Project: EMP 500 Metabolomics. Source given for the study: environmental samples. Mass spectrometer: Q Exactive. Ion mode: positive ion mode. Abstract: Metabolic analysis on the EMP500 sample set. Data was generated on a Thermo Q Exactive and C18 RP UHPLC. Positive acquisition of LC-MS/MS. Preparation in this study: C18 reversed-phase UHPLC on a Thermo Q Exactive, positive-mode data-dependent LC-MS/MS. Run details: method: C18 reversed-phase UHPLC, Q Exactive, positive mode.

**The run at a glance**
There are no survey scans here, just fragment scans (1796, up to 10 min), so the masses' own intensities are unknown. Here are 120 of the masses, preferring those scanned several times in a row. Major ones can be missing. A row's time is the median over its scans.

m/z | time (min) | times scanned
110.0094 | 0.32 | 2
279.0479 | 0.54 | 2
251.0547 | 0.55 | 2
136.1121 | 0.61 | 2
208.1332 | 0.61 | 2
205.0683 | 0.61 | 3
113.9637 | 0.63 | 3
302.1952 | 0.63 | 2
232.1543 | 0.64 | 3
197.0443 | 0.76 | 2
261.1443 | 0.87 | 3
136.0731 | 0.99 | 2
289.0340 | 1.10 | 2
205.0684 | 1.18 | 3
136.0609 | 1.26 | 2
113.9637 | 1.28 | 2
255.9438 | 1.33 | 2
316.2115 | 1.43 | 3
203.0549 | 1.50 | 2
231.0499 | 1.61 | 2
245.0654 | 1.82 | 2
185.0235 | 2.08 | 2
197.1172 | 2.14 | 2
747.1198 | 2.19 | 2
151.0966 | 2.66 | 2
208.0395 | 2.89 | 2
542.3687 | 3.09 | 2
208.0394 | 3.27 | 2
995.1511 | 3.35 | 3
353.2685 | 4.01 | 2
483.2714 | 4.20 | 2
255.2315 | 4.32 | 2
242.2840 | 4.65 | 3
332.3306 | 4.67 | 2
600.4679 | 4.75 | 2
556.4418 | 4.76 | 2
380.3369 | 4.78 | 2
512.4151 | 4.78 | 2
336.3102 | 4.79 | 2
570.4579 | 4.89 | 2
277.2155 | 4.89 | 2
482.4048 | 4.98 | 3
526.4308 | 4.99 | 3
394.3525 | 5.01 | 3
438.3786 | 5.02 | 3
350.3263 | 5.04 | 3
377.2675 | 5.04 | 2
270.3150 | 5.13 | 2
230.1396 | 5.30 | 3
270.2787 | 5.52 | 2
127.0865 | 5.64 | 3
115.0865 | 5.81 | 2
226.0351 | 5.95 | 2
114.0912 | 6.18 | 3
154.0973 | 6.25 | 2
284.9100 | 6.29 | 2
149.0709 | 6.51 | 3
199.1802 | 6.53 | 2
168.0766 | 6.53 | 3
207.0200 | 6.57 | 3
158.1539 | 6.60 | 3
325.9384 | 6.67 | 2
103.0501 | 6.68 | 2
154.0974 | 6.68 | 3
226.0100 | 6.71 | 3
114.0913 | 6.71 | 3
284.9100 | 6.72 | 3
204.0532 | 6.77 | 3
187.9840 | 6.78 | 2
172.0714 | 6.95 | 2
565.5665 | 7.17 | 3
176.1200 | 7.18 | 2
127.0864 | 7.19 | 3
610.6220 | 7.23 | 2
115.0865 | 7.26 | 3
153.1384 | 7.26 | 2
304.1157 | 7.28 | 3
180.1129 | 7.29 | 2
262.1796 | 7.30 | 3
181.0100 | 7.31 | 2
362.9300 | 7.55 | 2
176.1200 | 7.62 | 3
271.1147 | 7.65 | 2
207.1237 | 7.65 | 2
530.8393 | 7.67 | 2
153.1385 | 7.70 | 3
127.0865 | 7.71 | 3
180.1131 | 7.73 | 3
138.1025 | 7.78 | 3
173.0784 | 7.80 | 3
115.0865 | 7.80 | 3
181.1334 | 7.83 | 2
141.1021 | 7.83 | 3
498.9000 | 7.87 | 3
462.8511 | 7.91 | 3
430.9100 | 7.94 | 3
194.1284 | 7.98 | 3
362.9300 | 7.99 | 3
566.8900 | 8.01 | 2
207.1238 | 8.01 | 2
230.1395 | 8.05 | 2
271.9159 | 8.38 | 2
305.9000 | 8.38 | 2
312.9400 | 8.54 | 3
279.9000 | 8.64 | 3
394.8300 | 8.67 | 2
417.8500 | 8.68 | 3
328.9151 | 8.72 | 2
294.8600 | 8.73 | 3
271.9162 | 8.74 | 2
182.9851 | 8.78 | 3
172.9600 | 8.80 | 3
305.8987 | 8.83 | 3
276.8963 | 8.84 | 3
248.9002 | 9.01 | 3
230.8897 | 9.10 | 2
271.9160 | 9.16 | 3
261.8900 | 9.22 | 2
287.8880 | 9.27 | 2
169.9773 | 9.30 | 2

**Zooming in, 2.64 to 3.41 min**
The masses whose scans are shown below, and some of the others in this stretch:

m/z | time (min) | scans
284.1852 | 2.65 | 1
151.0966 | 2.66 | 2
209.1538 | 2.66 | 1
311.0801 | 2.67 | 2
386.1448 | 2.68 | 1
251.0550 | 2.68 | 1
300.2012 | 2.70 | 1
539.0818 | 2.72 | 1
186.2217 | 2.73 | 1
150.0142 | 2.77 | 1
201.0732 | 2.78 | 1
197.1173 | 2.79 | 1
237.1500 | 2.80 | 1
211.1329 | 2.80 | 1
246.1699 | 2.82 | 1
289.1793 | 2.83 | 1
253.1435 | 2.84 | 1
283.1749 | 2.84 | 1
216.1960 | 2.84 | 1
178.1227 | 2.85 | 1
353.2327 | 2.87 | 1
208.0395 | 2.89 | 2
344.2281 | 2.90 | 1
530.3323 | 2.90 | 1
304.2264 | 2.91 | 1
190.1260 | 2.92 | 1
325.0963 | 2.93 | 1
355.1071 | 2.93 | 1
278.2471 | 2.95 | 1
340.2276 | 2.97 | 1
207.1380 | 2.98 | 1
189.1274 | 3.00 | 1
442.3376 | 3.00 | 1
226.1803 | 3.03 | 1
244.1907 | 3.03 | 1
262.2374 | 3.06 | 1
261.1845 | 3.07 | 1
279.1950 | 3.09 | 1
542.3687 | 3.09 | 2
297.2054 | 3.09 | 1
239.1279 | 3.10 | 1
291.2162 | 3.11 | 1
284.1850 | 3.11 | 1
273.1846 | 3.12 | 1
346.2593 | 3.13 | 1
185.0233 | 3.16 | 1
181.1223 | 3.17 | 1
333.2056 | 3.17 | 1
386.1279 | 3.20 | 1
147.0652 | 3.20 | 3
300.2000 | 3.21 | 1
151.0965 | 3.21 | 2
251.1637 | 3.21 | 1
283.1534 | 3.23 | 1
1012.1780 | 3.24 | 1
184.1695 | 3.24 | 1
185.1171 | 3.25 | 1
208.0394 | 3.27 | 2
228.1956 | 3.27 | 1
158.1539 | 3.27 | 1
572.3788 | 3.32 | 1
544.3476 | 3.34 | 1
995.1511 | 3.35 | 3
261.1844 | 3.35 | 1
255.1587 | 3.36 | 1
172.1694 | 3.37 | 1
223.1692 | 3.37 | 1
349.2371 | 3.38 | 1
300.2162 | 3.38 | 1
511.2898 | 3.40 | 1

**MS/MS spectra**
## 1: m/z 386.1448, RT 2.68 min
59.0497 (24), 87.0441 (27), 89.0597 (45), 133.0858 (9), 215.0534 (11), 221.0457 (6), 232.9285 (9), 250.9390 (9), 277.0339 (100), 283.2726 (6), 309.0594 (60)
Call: Candidate ion formulas, none certain: C17H24NO9+ 0.40. Fragments with one fitting formula: 89.0597 C4H9O2+, 87.0441 C4H7O2+, 59.0497 C3H7O+. Possible markers: 89.0597 (polyethylene glycol unit).

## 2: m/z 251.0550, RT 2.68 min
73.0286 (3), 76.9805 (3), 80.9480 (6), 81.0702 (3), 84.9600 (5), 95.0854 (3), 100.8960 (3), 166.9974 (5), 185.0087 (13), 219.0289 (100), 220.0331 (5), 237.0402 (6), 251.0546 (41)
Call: C12H11O6+; most likely C12H10O6 as [M+H]+. No structure assigned.
Annotated peaks: 251.0546: precursor | 237.0402: C11H9O6+ loss of CH2 | 219.0289: C11H7O5+ loss of CH4O | 185.0087: C7H5O6+ loss of C5H6

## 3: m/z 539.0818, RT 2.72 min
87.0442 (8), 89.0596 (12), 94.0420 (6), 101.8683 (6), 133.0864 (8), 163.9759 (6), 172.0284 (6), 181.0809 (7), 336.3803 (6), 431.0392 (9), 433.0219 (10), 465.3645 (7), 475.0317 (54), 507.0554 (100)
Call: Neutral losses: CH4O to 507.0554. Fragments with one fitting formula: 133.0864 C6H13O3+, 89.0596 C4H9O2+, 87.0442 C4H7O2+.

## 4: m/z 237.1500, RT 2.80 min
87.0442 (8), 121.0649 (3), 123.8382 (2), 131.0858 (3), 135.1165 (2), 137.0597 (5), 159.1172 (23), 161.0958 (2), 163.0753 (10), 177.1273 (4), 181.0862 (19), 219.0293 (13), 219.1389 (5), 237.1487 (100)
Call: Composition C14H21O3+; not identified further.
Annotated peaks: 237.1487: precursor | 219.1389: C14H19O2+ loss of H2O | 181.0862: C10H13O3+ loss of C4H8 | 177.1273: C12H17O+ loss of C2H4O2 | 163.0753: C10H11O2+ loss of C4H10O | 161.0958: C11H13O+ loss of C3H8O2 | 159.1172: C12H15+ loss of C2H6O3 | 137.0597: C8H9O2+ | 135.1165: C10H15+ | 131.0858: C10H11+ | 121.0649: C8H9O+ | 87.0442: C4H7O2+

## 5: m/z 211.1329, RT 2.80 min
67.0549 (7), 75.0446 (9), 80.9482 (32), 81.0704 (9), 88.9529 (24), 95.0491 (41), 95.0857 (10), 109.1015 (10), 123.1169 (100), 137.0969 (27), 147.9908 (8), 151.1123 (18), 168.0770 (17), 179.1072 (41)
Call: Composition C12H19O3+; not identified further.
Annotated peaks: 179.1072: C11H15O2+ loss of CH4O | 151.1123: C10H15O+ loss of C2H4O2 | 137.0969: C9H13O+ loss of C3H6O2 | 123.1169: C9H15+ loss of C3H4O3 | 109.1015: C8H13+ | 95.0857: C7H11+ | 95.0491: C6H7O+ | 81.0704: C6H9+ | 75.0446: C3H7O2+ | 67.0549: C5H7+

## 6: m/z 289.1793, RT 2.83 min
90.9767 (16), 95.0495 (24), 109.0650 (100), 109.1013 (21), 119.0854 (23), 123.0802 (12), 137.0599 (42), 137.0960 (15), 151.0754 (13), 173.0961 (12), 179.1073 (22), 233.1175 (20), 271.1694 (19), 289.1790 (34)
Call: Composition C18H25O3+; not identified further.
Annotated peaks: 289.1790: precursor | 271.1694: C18H23O2+ loss of H2O | 233.1175: C14H17O3+ loss of C4H8 | 179.1073: C11H15O2+ | 173.0961: C12H13O+ | 151.0754: C9H11O2+ | 137.0960: C9H13O+ | 137.0599: C8H9O2+ | 123.0802: C8H11O+ | 119.0854: C9H11+ | 109.1013: C8H13+ | 109.0650: C7H9O+ | 95.0495: C6H7O+

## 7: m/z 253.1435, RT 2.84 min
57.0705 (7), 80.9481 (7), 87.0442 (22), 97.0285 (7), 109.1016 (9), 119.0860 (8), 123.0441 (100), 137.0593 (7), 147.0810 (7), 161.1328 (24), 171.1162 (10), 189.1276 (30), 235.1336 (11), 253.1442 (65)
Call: C14H21O4+; most likely C14H20O4 as [M+H]+. No structure assigned.
Annotated peaks: 253.1442: precursor | 235.1336: C14H19O3+ loss of H2O | 189.1276: C13H17O+ loss of CH2O2 + H2O | 171.1162: C13H15+ | 161.1328: C12H17+ loss of C2H4O4 | 147.0810: C10H11O+ | 137.0593: C8H9O2+ | 123.0441: C7H7O2+ | 119.0860: C9H11+ | 109.1016: C8H13+ | 97.0285: C5H5O2+ | 87.0442: C4H7O2+ | 57.0705: C4H9+
Ranked candidates for C14H20O4 [M+H]+: 0.19 CC1CCCCC2C(=O)C=CC(O)C2CC(=O)O1 | 0.08 C=C1C(=O)OC2C(=O)OC(CCCCCCC)C12 | 0.73 none of these

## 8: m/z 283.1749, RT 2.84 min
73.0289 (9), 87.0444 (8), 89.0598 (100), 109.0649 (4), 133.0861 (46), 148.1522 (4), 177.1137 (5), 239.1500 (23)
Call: Putatively Hexaethylene glycol (C12H26O7, [M+H]+): OCCOCCOCCOCCOCCOCCO.
Annotated peaks: 239.1500: C10H23O6+ loss of C2H4O | 133.0861: C6H13O3+ from *CCOCCOCCO | 89.0598: C4H9O2+ from *CCOCCO | 87.0444: C4H7O2+

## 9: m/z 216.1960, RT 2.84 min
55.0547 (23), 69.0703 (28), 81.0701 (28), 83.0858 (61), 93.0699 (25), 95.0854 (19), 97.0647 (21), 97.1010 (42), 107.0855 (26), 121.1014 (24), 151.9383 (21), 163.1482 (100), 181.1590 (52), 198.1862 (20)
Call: Composition C12H26NO2+; not identified further.
Annotated peaks: 198.1862: C12H24NO+ loss of H2O | 181.1590: C12H21O+ loss of H2O + NH3 | 163.1482: C12H19+ loss of 2 H2O + NH3 | 121.1014: C9H13+ | 107.0855: C8H11+ | 97.1010: C7H13+ | 97.0647: C6H9O+ | 95.0854: C7H11+ | 93.0699: C7H9+ | 83.0858: C6H11+ | 81.0701: C6H9+ | 69.0703: C5H9+ | 55.0547: C4H7+

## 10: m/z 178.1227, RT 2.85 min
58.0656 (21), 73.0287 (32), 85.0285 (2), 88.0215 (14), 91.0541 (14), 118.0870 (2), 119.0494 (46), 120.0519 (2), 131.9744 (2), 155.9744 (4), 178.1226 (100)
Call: Composition C11H16NO+; not identified further.
Annotated peaks: 178.1226: precursor | 119.0494: C8H7O+ loss of C3H9N | 91.0541: C7H7+ loss of C4H9NO | 58.0656: C3H8N+
Ranked candidates for C11H16NO [M]+: 0.40 trimethyl(phenacyl)azanium, C[N+](C)(C)CC(=O)c1ccccc1 | 0.14 (2-formylphenyl)methyl-trimethylazanium, C[N+](C)(C)Cc1ccccc1C=O | 0.10 (3-formylphenyl)methyl-trimethylazanium, C[N+](C)(C)Cc1cccc(C=O)c1 | 0.03 (4-formylphenyl)methyl-trimethylazanium, C[N+](C)(C)Cc1ccc(C=O)cc1 | 0.33 none of these

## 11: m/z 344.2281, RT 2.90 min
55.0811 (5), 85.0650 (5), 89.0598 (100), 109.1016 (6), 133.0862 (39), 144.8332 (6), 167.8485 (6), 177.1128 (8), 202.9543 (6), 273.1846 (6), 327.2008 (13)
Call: C14H30O8, seen as [M+NH4]+; assigned to heptaethylene glycol, OCCOCCOCCOCCOCCOCCOCCO.
Annotated peaks: 327.2008: C14H31O8+ loss of NH3 | 177.1128: C8H17O4+ from *CCOCCOCCOCCO | 133.0862: C6H13O3+ from *CCOCCOCCO | 109.1016: C8H13+ | 89.0598: C4H9O2+ from *CCOCCO | 85.0650: C5H9O+
Ranked candidates for C14H30O8 [M+NH4]+: 0.93 heptaethylene glycol, OCCOCCOCCOCCOCCOCCOCCO | 0.07 none of these

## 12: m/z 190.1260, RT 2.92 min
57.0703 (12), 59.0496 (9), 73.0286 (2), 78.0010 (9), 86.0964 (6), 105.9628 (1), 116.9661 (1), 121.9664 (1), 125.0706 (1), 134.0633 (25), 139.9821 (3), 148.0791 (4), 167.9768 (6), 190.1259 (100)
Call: C9H20NOS+; most likely C9H19NOS as [M+H]+. No structure assigned.
Annotated peaks: 190.1259: precursor | 148.0791: C6H14NOS+ loss of C3H6 | 134.0633: C5H12NOS+ loss of C4H8 | 86.0964: C5H12N+ | 78.0010: CH4NOS+ | 59.0496: C3H7O+ | 57.0703: C4H9+
Ranked candidates for C9H19NOS [M+H]+: 0.05 dibutylcarbamothioic S-acid, CCCCN(CCCC)C(=O)S | 0.05 bis(2-methylpropyl)carbamothioic S-acid, CC(C)CN(CC(C)C)C(=O)S | 0.90 none of these

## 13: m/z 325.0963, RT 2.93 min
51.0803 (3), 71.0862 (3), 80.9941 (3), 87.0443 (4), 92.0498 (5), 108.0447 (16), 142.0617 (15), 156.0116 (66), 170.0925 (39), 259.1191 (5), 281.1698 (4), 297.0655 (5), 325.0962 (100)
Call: C13H17N4O4S+; most likely C13H16N4O4S as [M+H]+. No structure assigned.
Annotated peaks: 325.0962: precursor | 297.0655: C11H13N4O4S+ loss of C2H4 | 259.1191: C13H15N4O2+ loss of H2O2S | 170.0925: C7H12N3O2+ | 156.0116: C6H6NO2S+ | 142.0617: C5H8N3O2+ | 108.0447: C6H6NO+ | 92.0498: C6H6N+ | 87.0443: C4H7O2+ | 71.0862: C5H11+
Ranked candidates for C13H16N4O4S [M+H]+: 0.09 CCOc1nc(NS(=O)(=O)c2ccc(N)cc2)cc(OC)n1 (in silico) | 0.05 CCOc1cc(NS(=O)(=O)c2ccc(N)cc2)nc(OC)n1 (in silico) | 0.03 CCOc1cc(OC)nc(NS(=O)(=O)c2ccc(N)cc2)n1 (in silico) | 0.83 none of these

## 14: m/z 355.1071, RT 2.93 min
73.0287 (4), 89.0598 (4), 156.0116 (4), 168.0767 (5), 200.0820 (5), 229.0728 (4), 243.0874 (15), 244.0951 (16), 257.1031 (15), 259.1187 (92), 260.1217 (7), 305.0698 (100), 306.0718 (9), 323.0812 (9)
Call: C14H19N4O5S+; most likely C14H18N4O5S as [M+H]+. No structure assigned.
Annotated peaks: 323.0812: C13H15N4O4S+ loss of CH4O | 305.0698: C13H13N4O3S+ | 259.1187: C13H15N4O2+ loss of CH4O3S | 257.1031: C13H13N4O2+ | 244.0951: C12H12N4O2+• | 243.0874: C12H11N4O2+ | 200.0820: C11H10N3O+ | 168.0767: C7H10N3O2+ | 89.0598: C4H9O2+ | 73.0287: C3H5O2+

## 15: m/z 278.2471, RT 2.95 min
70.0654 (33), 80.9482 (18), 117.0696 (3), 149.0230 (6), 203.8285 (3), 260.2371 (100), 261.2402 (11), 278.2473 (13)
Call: C18H32NO+; most likely C18H31NO as [M+H]+. No structure assigned.
Annotated peaks: 278.2473: precursor | 260.2371: C18H30N+ loss of H2O | 70.0654: C4H8N+
Ranked candidates for C18H31NO [M+H]+: 0.21 Lepadin B, CCCCC=CC=CC1CCCC2NC(C)C(O)CC12 | 0.07 CC(C=C1CN2CCCC2C(C)(O)C1)C1CCCCC1 | 0.07 CCC=CC1C=CC2CCCC2C1CCC(O)C(C)N | 0.65 none of these

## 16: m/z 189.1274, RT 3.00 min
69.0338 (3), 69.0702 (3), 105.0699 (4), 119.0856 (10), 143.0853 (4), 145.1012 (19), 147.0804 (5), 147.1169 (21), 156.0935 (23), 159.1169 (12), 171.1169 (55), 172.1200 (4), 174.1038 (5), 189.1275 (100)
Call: Composition C13H17O+; not identified further.
Annotated peaks: 189.1275: precursor | 171.1169: C13H15+ loss of H2O | 159.1169: C12H15+ loss of CH2O | 156.0935: C12H12+• | 147.1169: C11H15+ loss of C2H2O | 147.0804: C10H11O+ loss of C3H6 | 145.1012: C11H13+ loss of C2H4O | 143.0853: C11H11+ loss of C2H6O | 119.0856: C9H11+ loss of C4H6O | 105.0699: C8H9+ loss of C5H8O | 69.0702: C5H9+ | 69.0338: C4H5O+

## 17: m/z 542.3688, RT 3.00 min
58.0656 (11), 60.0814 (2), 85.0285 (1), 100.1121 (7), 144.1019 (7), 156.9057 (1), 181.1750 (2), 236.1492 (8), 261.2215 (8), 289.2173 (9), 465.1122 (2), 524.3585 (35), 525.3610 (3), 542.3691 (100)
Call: Ion formula probably C29H52NO8+.
Annotated peaks: 542.3691: precursor | 524.3585: C29H50NO7+ loss of H2O | 289.2173: C19H29O2+ | 261.2215: C18H29O+ | 236.1492: C10H22NO5+ | 144.1019: C7H14NO2+ | 100.1121: C6H14N+ | 85.0285: C4H5O2+ | 60.0814: C3H10N+ | 58.0656: C3H8N+

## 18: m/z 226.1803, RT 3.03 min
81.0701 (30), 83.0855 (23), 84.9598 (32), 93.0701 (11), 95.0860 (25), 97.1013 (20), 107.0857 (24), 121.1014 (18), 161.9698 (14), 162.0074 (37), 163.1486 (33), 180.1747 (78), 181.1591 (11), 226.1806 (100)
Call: Composition C13H24NO2+; not identified further.
Annotated peaks: 226.1806: precursor | 181.1591: C12H21O+ loss of CH3NO | 180.1747: C12H22N+ loss of CH2O2 | 163.1486: C12H19+ loss of CH5NO2 | 121.1014: C9H13+ | 107.0857: C8H11+ | 97.1013: C7H13+ | 95.0860: C7H11+ | 93.0701: C7H9+ | 83.0855: C6H11+ | 81.0701: C6H9+

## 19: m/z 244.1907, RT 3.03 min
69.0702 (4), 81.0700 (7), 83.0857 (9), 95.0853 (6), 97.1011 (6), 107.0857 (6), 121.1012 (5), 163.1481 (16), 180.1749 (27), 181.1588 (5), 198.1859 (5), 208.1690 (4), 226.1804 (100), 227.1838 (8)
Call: C13H26NO3+; most likely C13H25NO3 as [M+H]+. No structure assigned.
Annotated peaks: 226.1804: C13H24NO2+ loss of H2O | 198.1859: C12H24NO+ loss of CH2O2 | 181.1588: C12H21O+ loss of CH5NO2 | 180.1749: C12H22N+ loss of CH2O2 + H2O | 163.1481: C12H19+ | 121.1012: C9H13+ | 107.0857: C8H11+ | 97.1011: C7H13+ | 95.0853: C7H11+ | 83.0857: C6H11+ | 81.0700: C6H9+
Ranked candidates for C13H25NO3 [M+H]+: 0.21 13-amino-13-oxotridecanoic acid, NC(=O)CCCCCCCCCCCC(=O)O (in silico) | 0.79 none of these

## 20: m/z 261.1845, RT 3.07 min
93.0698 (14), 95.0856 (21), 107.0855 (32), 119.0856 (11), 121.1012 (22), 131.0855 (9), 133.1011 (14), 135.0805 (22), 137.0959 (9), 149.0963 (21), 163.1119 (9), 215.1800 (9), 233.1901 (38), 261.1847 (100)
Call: Composition C17H25O2+; not identified further.
Annotated peaks: 261.1847: precursor | 233.1901: C16H25O+ loss of CO | 215.1800: C16H23+ loss of CH2O2 | 163.1119: C11H15O+ loss of C6H10O | 149.0963: C10H13O+ | 137.0959: C9H13O+ | 135.0805: C9H11O+ | 133.1011: C10H13+ | 131.0855: C10H11+ | 121.1012: C9H13+ | 119.0856: C9H11+ | 107.0855: C8H11+ | 95.0856: C7H11+ | 93.0698: C7H9+

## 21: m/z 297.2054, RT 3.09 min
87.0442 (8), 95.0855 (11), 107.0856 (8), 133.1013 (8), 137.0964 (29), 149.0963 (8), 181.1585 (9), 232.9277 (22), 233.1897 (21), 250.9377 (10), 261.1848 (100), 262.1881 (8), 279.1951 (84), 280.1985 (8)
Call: Composition C17H29O4+; not identified further.
Annotated peaks: 279.1951: C17H27O3+ loss of H2O | 261.1848: C17H25O2+ loss of 2 H2O | 233.1897: C16H25O+ loss of CH2O2 + H2O | 181.1585: C12H21O+ | 149.0963: C10H13O+ | 137.0964: C9H13O+ | 133.1013: C10H13+ | 107.0856: C8H11+ | 95.0855: C7H11+ | 87.0442: C4H7O2+

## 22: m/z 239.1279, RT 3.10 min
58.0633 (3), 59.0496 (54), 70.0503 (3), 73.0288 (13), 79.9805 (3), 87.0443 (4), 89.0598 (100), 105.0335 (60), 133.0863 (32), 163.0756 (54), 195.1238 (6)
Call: C13H19O4+; most likely C13H18O4 as [M+H]+. No structure assigned.
Annotated peaks: 163.0756: C10H11O2+ loss of C3H8O2 | 133.0863: C6H13O3+ | 105.0335: C7H5O+ | 89.0598: C4H9O2+ | 87.0443: C4H7O2+ | 73.0288: C3H5O2+ | 59.0496: C3H7O+
Ranked candidates for C13H18O4 [M+H]+: 0.14 2-[2-(2-methoxyethoxy)ethoxy]-1-phenylethanone, COCCOCCOCC(=O)c1ccccc1 | 0.09 1-(2-hydroxypropoxy)propan-2-yl benzoate, CC(O)COCC(C)OC(=O)c1ccccc1 | 0.77 none of these

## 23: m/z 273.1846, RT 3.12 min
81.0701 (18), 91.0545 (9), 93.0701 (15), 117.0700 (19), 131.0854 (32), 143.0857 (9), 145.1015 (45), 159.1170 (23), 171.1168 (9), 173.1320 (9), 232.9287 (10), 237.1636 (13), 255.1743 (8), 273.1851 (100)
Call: Composition C18H25O2+; not identified further.
Annotated peaks: 273.1851: precursor | 255.1743: C18H23O+ loss of H2O | 237.1636: C18H21+ loss of 2 H2O | 173.1320: C13H17+ | 171.1168: C13H15+ | 159.1170: C12H15+ | 145.1015: C11H13+ | 143.0857: C11H11+ | 131.0854: C10H11+ | 117.0700: C9H9+ | 93.0701: C7H9+ | 91.0545: C7H7+ | 81.0701: C6H9+

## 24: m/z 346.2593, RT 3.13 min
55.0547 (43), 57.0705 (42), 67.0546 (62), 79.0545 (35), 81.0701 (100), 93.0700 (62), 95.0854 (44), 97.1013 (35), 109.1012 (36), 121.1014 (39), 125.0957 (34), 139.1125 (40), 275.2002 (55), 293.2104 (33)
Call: C18H36NO5+; most likely C18H32O5 as [M+NH4]+. No structure assigned.
Annotated peaks: 293.2104: C18H29O3+ loss of 2 H2O + NH3 | 275.2002: C18H27O2+ | 139.1125: C9H15O+ | 125.0957: C8H13O+ | 121.1014: C9H13+ | 109.1012: C8H13+ | 97.1013: C7H13+ | 95.0854: C7H11+ | 93.0700: C7H9+ | 81.0701: C6H9+ | 79.0545: C6H7+ | 67.0546: C5H7+ | 57.0705: C4H9+ | 55.0547: C4H7+

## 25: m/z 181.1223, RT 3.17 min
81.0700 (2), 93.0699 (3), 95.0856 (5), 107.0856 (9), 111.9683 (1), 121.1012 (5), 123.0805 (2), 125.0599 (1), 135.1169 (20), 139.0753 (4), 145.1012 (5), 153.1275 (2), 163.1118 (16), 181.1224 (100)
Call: Putatively Dihydroactinidiolide (C11H16O2, [M+H]+): CC12CCCC(C)(C)C1=CC(=O)O2.
Annotated peaks: 181.1224: precursor | 163.1118: C11H15O+ loss of H2O | 153.1275: C10H17O+ loss of CO | 145.1012: C11H13+ loss of 2 H2O | 139.0753: C8H11O2+ loss of C3H6 | 135.1169: C10H15+ loss of CH2O2 | 125.0599: C7H9O2+ loss of C4H8 | 123.0805: C8H11O+ loss of C3H6O | 121.1012: C9H13+ loss of C2H4O2 | 107.0856: C8H11+ loss of C3H6O2 | 95.0856: C7H11+ loss of C4H6O2 | 93.0699: C7H9+ loss of C4H8O2 | 81.0700: C6H9+

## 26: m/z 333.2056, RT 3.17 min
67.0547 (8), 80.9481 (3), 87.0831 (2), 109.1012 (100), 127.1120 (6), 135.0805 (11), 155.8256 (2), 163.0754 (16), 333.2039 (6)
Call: Composition C20H29O4+; not identified further.
Annotated peaks: 333.2039: precursor | 163.0754: C10H11O2+ | 135.0805: C9H11O+ | 127.1120: C8H15O+ | 109.1012: C8H13+ | 67.0547: C5H7+

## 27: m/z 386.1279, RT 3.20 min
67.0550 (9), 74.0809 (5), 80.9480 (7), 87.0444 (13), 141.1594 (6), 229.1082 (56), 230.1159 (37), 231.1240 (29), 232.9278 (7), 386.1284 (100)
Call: C18H20N5O3S+; most likely C18H19N5O3S as [M+H]+. No structure assigned.
Annotated peaks: 386.1284: precursor | 231.1240: C12H15N4O+ | 230.1159: C12H14N4O+• | 229.1082: C12H13N4O+ | 87.0444: C4H7O2+ | 67.0550: C5H7+
Ranked candidates for C18H19N5O3S [M+H]+: 0.11 Nc1ccc(S(=O)(=O)Nc2nc3ccccc3nc2N2CCOCC2)cc1 | 0.89 none of these

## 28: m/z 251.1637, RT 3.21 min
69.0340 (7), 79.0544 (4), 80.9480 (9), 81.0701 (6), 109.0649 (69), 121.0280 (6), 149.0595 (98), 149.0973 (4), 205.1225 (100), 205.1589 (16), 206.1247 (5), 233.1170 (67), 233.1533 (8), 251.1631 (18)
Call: Composition C15H23O3+; not identified further.
Annotated peaks: 251.1631: precursor | 233.1533: C15H21O2+ loss of H2O | 205.1589: C14H21O+ loss of CH2O2 | 205.1225: C13H17O2+ loss of C2H6O | 149.0595: C9H9O2+ | 121.0280: C7H5O2+ | 109.0649: C7H9O+ | 81.0701: C6H9+ | 79.0544: C6H7+ | 69.0340: C4H5O+

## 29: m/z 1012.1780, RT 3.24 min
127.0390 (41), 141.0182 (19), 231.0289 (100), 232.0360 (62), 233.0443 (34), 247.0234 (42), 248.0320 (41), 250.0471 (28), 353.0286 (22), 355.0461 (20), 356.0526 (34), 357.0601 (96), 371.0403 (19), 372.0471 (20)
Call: C48H38NO24+; most likely C48H34O24 as [M+NH4]+. No structure assigned.
Annotated peaks: 372.0471: C18H12O9+• | 371.0403: C18H11O9+ | 357.0601: C18H13O8+ | 356.0526: C18H12O8+• | 355.0461: C18H11O8+ | 250.0471: C12H10O6+• | 248.0320: C12H8O6+• | 247.0234: C12H7O6+ | 233.0443: C12H9O5+ | 232.0360: C12H8O5+• | 231.0289: C12H7O5+ | 141.0182: C6H5O4+ | 127.0390: C6H7O3+
Ranked candidates for C48H34O24 [M+NH4]+: 0.07 Octaphlorethol A, Oc1cc(O)cc(Oc2c(O)cc(Oc3c(O)cc(Oc4c(O)cc(Oc5cc(O)c(Oc6cc(O)c(Oc7cc(O)c(Oc8c(O)cc(O)cc8O)c(O)c7)c(O)c6)c(O)c5)cc4O)cc3O)cc2O)c1 | 0.03 Oc1cc(O)cc(Oc2c(Oc3c(O)cc(Oc4c(O)cc(O)cc4O)c(-c4c(O)cc(O)cc4O)c3O)cc(O)cc2Oc2c(O)cc(Oc3c(O)cc(O)cc3O)c(-c3c(O)cc(O)cc3O)c2O)c1 | 0.90 none of these

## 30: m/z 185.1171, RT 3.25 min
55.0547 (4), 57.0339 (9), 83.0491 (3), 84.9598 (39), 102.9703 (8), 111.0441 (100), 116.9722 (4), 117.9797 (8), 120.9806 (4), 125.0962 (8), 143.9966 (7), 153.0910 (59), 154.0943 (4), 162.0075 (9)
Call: C10H17O3+; most likely C10H16O3 as [M+H]+. No structure assigned.
Annotated peaks: 153.0910: C9H13O2+ loss of CH4O | 125.0962: C8H13O+ loss of C2H4O2 | 111.0441: C6H7O2+ loss of C4H10O | 57.0339: C3H5O+

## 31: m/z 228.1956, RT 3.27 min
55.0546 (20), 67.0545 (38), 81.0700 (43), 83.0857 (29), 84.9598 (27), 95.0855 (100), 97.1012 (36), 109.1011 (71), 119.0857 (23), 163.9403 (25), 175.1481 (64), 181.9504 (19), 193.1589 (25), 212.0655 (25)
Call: Composition C13H26NO2+; not identified further.
Annotated peaks: 193.1589: C13H21O+ loss of H2O + NH3 | 175.1481: C13H19+ loss of 2 H2O + NH3 | 119.0857: C9H11+ | 109.1011: C8H13+ | 97.1012: C7H13+ | 95.0855: C7H11+ | 83.0857: C6H11+ | 81.0700: C6H9+ | 67.0545: C5H7+ | 55.0546: C4H7+

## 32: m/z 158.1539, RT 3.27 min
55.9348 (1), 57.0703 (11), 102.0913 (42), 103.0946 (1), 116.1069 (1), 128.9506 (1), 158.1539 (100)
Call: C9H20NO+; most likely C9H19NO as [M+H]+. No structure assigned.
Annotated peaks: 158.1539: precursor | 102.0913: C5H12NO+ loss of C4H8 | 57.0703: C4H9+

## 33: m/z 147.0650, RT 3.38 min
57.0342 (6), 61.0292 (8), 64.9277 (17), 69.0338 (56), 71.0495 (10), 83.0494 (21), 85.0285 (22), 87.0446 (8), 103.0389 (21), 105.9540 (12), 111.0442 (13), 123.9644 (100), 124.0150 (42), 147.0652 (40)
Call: Composition C6H11O4+; not identified further.

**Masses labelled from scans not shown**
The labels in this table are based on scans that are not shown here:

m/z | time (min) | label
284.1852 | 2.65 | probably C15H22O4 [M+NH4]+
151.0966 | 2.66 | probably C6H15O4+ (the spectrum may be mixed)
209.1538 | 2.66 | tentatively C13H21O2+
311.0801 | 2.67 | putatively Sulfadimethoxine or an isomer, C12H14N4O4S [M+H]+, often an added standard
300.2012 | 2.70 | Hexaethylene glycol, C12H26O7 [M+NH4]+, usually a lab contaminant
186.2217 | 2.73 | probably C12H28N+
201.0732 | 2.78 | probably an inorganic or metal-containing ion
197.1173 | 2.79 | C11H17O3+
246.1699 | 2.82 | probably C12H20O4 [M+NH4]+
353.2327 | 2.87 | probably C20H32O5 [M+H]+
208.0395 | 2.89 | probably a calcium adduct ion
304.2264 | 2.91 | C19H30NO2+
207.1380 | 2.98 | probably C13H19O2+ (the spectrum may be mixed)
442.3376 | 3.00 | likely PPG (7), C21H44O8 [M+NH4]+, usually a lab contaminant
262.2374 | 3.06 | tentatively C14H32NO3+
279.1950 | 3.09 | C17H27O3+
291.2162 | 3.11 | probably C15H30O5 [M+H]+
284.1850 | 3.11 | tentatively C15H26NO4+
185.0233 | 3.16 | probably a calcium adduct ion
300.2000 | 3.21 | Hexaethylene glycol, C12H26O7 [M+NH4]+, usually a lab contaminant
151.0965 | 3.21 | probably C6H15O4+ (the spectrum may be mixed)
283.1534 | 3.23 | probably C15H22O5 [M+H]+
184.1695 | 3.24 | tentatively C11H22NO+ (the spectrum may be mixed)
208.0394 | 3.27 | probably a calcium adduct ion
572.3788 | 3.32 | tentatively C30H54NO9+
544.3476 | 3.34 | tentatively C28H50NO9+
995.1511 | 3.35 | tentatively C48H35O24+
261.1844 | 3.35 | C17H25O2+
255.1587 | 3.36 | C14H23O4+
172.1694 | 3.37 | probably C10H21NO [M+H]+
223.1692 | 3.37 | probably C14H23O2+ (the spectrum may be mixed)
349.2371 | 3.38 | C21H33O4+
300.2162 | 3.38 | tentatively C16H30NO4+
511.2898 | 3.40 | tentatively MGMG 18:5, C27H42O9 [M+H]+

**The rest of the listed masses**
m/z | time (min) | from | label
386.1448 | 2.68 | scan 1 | no label
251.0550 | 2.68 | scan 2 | probably C12H10O6 [M+H]+
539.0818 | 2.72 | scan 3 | no label
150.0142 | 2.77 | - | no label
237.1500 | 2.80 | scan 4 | C14H21O3+
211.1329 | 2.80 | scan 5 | C12H19O3+
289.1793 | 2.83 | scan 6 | C18H25O3+
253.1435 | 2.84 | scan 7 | probably C14H20O4 [M+H]+
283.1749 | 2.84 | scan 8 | putatively Hexaethylene glycol, C12H26O7 [M+H]+, usually a lab contaminant
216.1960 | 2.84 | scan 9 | C12H26NO2+
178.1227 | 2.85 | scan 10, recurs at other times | C11H16NO+ (perhaps background, or a peak's tail)
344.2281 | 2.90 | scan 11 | heptaethylene glycol, C14H30O8 [M+NH4]+, usually a lab contaminant
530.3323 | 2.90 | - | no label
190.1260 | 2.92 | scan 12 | probably C9H19NOS [M+H]+
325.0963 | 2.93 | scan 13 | probably C13H16N4O4S [M+H]+
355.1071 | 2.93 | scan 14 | probably C14H18N4O5S [M+H]+
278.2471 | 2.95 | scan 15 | probably C18H31NO [M+H]+
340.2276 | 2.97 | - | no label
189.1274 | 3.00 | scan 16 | C13H17O+
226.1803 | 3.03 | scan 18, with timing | probably [M+H-H2O]+ of the molecule that gives 244.1907 (C13H25NO3)
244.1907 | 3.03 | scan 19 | probably C13H25NO3 [M+H]+
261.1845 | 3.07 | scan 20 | C17H25O2+
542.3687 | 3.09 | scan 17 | tentatively C29H52NO8+
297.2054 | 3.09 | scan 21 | C17H29O4+
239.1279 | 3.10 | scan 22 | probably C13H18O4 [M+H]+
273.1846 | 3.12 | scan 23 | C18H25O2+
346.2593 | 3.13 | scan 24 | probably C18H32O5 [M+NH4]+
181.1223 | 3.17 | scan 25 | putatively Dihydroactinidiolide, C11H16O2 [M+H]+
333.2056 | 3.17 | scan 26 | C20H29O4+
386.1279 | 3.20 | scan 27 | probably C18H19N5O3S [M+H]+
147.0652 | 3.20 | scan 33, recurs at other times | probably C6H11O4+ (perhaps background, or a peak's tail)
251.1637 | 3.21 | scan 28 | C15H23O3+
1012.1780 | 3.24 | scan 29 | probably C48H34O24 [M+NH4]+
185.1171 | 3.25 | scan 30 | probably C10H16O3 [M+H]+
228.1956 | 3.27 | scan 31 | C13H26NO2+
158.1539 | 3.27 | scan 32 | probably C9H19NO [M+H]+

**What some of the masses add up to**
- At 3.03 min, 2 masses probably come from one molecule, C13H25NO3: 244.1907 [M+H]+ and 226.1803 [M+H-H2O]+.